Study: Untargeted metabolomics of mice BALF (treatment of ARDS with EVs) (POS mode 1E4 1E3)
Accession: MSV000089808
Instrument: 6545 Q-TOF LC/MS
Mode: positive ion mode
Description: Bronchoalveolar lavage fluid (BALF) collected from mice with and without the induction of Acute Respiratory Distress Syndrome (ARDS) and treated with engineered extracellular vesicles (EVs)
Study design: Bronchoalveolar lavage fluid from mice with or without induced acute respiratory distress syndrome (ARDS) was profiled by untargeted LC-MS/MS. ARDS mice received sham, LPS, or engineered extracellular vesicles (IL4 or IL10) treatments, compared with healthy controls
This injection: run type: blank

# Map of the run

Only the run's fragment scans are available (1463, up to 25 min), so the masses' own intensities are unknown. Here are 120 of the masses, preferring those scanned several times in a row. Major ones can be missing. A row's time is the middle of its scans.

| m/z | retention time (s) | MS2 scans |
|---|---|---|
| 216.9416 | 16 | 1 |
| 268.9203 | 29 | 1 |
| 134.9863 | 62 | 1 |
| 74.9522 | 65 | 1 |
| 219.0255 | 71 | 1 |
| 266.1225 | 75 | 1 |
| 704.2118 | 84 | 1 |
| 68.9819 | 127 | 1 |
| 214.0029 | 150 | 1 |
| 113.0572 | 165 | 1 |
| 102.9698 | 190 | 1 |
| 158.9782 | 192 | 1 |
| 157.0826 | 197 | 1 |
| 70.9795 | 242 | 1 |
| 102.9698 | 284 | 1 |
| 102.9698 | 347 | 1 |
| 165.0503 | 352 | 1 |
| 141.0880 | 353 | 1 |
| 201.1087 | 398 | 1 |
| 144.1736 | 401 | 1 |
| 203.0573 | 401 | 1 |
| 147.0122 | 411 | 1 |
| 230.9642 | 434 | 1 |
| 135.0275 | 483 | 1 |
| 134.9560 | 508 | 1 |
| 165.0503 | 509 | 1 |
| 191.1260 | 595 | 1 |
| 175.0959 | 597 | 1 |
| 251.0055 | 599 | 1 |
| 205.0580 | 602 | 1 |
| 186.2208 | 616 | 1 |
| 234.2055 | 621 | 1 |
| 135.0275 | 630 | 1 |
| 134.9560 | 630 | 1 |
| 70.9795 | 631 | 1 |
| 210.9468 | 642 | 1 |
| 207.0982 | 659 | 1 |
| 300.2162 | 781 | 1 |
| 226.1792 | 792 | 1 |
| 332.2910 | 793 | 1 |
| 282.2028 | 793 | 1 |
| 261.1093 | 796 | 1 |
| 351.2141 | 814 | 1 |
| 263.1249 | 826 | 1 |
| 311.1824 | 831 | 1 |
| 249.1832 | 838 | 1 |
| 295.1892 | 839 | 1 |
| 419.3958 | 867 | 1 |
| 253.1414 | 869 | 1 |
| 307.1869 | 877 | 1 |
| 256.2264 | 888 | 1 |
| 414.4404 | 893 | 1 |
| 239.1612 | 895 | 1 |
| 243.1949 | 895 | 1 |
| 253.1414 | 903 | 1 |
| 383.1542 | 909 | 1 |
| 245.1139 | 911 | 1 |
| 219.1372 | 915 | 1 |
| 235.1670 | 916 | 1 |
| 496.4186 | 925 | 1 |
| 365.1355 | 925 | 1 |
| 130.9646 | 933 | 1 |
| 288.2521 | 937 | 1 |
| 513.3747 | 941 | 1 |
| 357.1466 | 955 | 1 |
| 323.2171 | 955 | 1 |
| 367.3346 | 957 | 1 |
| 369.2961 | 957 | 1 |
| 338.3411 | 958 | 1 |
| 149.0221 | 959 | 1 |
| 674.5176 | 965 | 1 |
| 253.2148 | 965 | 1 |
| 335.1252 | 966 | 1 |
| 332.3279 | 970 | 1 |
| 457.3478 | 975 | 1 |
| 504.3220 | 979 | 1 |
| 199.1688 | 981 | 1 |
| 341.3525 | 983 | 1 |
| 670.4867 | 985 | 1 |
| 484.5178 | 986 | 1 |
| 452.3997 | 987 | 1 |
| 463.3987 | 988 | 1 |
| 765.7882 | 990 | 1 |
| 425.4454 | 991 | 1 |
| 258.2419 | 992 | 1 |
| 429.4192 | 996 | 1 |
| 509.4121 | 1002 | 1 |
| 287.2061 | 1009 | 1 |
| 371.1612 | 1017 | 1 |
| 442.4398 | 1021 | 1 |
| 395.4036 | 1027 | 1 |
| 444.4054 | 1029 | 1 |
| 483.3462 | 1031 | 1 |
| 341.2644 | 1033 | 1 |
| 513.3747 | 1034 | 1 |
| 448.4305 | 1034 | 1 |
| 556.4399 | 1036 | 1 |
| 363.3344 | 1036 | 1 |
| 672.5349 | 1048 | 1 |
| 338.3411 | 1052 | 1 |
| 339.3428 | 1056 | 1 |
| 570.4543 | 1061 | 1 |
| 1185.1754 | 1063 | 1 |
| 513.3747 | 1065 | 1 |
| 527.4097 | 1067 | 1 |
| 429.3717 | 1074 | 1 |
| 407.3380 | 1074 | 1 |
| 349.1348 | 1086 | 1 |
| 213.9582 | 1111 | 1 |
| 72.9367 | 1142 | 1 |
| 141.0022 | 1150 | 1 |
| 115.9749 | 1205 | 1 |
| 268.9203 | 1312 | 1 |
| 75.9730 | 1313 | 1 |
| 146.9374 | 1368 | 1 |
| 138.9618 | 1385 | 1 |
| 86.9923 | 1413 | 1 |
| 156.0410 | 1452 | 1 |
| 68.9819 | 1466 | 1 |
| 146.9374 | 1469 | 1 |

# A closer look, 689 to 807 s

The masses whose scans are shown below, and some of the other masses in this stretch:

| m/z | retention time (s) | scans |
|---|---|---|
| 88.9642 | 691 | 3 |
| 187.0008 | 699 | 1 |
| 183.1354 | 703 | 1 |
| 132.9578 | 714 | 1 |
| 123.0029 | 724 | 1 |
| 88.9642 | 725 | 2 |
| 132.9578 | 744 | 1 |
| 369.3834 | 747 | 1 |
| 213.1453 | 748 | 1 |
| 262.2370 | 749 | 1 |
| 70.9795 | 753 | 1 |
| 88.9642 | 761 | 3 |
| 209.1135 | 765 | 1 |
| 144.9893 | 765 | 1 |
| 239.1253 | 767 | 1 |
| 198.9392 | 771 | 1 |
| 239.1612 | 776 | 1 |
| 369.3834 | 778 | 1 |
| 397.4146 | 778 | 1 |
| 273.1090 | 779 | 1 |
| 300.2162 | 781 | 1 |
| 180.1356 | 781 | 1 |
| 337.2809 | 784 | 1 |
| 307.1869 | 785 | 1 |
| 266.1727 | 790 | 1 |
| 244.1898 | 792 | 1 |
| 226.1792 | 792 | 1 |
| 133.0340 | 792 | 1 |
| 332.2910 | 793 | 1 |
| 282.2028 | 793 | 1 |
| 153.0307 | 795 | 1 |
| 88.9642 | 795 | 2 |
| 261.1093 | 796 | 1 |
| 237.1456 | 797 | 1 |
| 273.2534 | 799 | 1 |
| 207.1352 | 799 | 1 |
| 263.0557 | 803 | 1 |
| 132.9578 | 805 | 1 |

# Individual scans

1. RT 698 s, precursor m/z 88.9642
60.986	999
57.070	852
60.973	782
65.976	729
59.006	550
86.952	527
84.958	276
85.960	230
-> Reads as inorganic or metal-containing ion. Confidence 0.80.

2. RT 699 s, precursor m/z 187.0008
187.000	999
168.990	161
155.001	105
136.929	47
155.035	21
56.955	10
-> The ion is C3H8O7P+.

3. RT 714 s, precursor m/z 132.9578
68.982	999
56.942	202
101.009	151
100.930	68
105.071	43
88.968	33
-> Reads as inorganic or metal-containing ion. Confidence 0.80.

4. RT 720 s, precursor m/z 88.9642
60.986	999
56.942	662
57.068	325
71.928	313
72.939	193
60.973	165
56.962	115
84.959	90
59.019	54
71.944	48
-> Reads as inorganic or metal-containing ion. Confidence 0.80.

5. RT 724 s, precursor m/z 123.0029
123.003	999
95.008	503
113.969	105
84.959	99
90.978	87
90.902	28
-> Reads as inorganic or metal-containing ion. Confidence 0.80.

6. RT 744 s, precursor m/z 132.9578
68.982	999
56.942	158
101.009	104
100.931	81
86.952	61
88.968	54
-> Reads as inorganic or metal-containing ion. Confidence 0.80.

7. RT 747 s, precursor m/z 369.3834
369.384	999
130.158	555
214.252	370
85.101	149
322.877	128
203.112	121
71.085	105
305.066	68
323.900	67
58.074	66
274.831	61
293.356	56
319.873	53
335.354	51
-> Ranked ion formulas (unconfirmed): C23H49N2O+, score 0.15.

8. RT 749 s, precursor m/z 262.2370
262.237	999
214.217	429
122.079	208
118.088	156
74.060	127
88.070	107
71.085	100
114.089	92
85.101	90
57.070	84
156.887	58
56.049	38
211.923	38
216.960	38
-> Best ion formula, uncertain: C14H32NO3+. Confidence 0.76.
Peak assignments:
56.049 C3H6N+
57.070 C4H9+
71.085 C5H11+
74.060 C3H8NO+
85.101 C6H13+
214.217 C13H28NO+
262.237 precursor

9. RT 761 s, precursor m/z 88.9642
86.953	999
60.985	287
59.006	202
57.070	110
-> Reads as inorganic or metal-containing ion. Confidence 0.80.

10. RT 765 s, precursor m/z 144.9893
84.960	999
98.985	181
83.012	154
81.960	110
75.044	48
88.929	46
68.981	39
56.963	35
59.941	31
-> Reads as inorganic or metal-containing ion. Confidence 0.80.

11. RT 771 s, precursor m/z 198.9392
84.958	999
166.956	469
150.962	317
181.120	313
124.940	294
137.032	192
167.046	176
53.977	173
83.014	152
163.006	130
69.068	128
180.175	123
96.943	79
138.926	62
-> Unassigned.

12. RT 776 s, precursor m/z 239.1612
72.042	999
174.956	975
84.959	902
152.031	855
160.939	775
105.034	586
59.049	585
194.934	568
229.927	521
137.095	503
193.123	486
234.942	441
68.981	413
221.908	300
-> Not annotated.

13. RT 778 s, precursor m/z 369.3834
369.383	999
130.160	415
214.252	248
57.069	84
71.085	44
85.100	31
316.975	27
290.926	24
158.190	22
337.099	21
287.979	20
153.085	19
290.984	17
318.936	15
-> Tentatively 1-octyl-3-tetradecylurea, CCCCCCCCCCCCCCNC(=O)NCCCCCCCC or a related isomer (C23H48N2O, [M+H]+). Confidence 0.52.
Chance of each structure for C23H48N2O [M+H]+:
0.33 1-octyl-3-tetradecylurea, CCCCCCCCCCCCCCNC(=O)NCCCCCCCC
0.67 other
Peak assignments:
57.069 C4H9+
71.085 C5H11+
85.100 C6H13+
130.160 C8H20N+
158.190 C10H24N+
214.252 C14H32N+
369.383 precursor

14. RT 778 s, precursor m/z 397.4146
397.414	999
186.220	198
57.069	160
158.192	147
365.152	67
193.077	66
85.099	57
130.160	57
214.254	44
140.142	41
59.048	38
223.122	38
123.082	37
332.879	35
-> Ranked ion formulas (unconfirmed): C25H53N2O+, score 0.20.

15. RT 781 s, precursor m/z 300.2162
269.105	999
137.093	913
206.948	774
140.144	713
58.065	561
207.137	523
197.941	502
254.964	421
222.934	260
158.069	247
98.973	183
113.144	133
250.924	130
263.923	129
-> No annotation.

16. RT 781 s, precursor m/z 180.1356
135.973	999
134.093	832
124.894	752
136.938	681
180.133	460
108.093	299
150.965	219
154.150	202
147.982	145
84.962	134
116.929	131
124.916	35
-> The ion is C9H19NNaO+. Another ion of the same compound would help confirm this. Some main peaks are unassigned, so the spectrum may be mixed.

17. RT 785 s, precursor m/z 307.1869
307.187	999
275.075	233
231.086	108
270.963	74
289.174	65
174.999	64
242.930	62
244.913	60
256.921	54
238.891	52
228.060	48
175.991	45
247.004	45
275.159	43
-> Neutral losses: H2O to 289.174, CH4O to 275.159.

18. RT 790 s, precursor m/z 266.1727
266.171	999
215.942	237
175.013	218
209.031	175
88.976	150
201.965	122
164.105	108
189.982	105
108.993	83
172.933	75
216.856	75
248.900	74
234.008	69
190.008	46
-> The ion is C13H25NNaO3+. Another ion of the same compound would help confirm this.

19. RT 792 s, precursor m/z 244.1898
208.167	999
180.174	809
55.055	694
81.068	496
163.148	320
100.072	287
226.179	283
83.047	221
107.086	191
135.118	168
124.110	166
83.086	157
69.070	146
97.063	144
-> Best ion formula, uncertain: C13H26NO3+. Confidence 0.83.
Peak assignments:
55.055 C4H7+
69.070 C5H9+
83.086 C6H11+
97.063 C6H9O+
107.086 C8H11+
124.110 C8H14N+
135.118 C10H15+
163.148 C12H19+
180.174 C12H22N+
226.179 C13H24NO2+

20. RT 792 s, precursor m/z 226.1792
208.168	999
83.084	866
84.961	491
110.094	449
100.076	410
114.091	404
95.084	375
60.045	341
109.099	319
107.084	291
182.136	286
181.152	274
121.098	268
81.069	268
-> The ion is C13H24NO2+. This scan alone may not settle the call. Confidence 0.93.
Peak assignments:
60.045 C2H6NO+
81.069 C6H9+
83.084 C6H11+
95.084 C7H11+
100.076 C5H10NO+
107.084 C8H11+
114.091 C6H12NO+
208.168 C13H22NO+

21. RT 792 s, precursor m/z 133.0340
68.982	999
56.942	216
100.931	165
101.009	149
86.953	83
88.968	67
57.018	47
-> Likely magnesium adduct ion: MgC3H9O4+. Confidence 0.74.

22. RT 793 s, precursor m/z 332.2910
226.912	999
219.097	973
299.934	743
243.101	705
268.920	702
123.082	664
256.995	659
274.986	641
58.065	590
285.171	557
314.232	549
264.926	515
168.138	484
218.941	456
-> Best ion formula, uncertain: C20H39NNaO+. Another ion of the same compound would help confirm this. Some main peaks are unassigned, so the spectrum may be mixed.

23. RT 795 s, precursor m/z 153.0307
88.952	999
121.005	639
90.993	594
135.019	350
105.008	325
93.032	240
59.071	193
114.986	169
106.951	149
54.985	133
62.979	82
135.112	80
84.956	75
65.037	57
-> Reads as inorganic or metal-containing ion. This scan alone may not settle the call. Confidence 0.73.

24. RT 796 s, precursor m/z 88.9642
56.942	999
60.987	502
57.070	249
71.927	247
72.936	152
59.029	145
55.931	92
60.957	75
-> Reads as inorganic or metal-containing ion. Confidence 0.80.

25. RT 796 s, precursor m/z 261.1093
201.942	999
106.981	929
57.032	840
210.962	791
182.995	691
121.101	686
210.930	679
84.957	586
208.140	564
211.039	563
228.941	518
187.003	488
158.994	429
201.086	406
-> Neutral losses: C2H4O2 to 201.086.

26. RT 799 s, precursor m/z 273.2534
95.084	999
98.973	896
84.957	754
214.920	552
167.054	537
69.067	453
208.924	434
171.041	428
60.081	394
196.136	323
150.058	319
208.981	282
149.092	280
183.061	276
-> Not annotated.

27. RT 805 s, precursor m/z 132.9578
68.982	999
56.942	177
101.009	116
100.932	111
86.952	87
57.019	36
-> Reads as inorganic or metal-containing ion. Confidence 0.80.

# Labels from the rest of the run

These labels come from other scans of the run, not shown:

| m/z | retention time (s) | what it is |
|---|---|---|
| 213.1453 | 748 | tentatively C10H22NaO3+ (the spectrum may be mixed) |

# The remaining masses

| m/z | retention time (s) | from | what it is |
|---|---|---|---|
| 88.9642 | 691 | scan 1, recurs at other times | probably an inorganic or metal-containing ion (perhaps background, or a peak's tail) |
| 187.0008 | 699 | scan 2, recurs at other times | probably C3H8O7P+ (perhaps background, or a peak's tail) |
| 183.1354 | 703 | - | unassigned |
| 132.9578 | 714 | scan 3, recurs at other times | probably an inorganic or metal-containing ion (perhaps background, or a peak's tail) |
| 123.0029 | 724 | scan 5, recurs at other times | probably an inorganic or metal-containing ion (perhaps background, or a peak's tail) |
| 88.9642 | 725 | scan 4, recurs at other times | probably an inorganic or metal-containing ion (perhaps background, or a peak's tail) |
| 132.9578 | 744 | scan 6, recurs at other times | probably an inorganic or metal-containing ion (perhaps background, or a peak's tail) |
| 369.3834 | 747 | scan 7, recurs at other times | unassigned (perhaps background, or a peak's tail) |
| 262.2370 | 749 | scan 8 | tentatively C14H32NO3+ |
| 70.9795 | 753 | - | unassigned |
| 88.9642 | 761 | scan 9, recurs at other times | probably an inorganic or metal-containing ion (perhaps background, or a peak's tail) |
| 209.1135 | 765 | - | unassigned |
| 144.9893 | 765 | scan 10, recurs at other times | probably an inorganic or metal-containing ion (perhaps background, or a peak's tail) |
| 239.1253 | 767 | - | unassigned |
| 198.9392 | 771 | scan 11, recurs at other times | unassigned (perhaps background, or a peak's tail) |
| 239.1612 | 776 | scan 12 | unassigned |
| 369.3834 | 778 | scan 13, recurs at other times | tentatively 1-octyl-3-tetradecylurea or an isomer, C23H48N2O [M+H]+, usually a lab contaminant (perhaps background, or a peak's tail) |
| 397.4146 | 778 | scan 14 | unassigned |
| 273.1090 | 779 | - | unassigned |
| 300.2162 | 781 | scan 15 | unassigned |
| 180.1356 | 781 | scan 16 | probably C9H19NNaO+ (the spectrum may be mixed) |
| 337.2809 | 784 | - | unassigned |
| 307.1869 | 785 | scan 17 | unassigned |
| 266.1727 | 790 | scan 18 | probably C13H25NNaO3+ |
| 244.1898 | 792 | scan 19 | tentatively C13H26NO3+ |
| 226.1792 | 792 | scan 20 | probably C13H24NO2+ |
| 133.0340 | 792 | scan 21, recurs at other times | probably a magnesium adduct ion (perhaps background, or a peak's tail) |
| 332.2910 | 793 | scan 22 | tentatively C20H39NNaO+ (the spectrum may be mixed) |
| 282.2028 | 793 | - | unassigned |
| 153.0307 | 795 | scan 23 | probably an inorganic or metal-containing ion |
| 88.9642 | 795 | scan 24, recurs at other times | probably an inorganic or metal-containing ion (perhaps background, or a peak's tail) |
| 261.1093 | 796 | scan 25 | unassigned |
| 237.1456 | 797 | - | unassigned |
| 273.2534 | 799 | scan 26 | unassigned |
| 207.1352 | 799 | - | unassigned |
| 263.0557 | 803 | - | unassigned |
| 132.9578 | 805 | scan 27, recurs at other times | probably an inorganic or metal-containing ion (perhaps background, or a peak's tail) |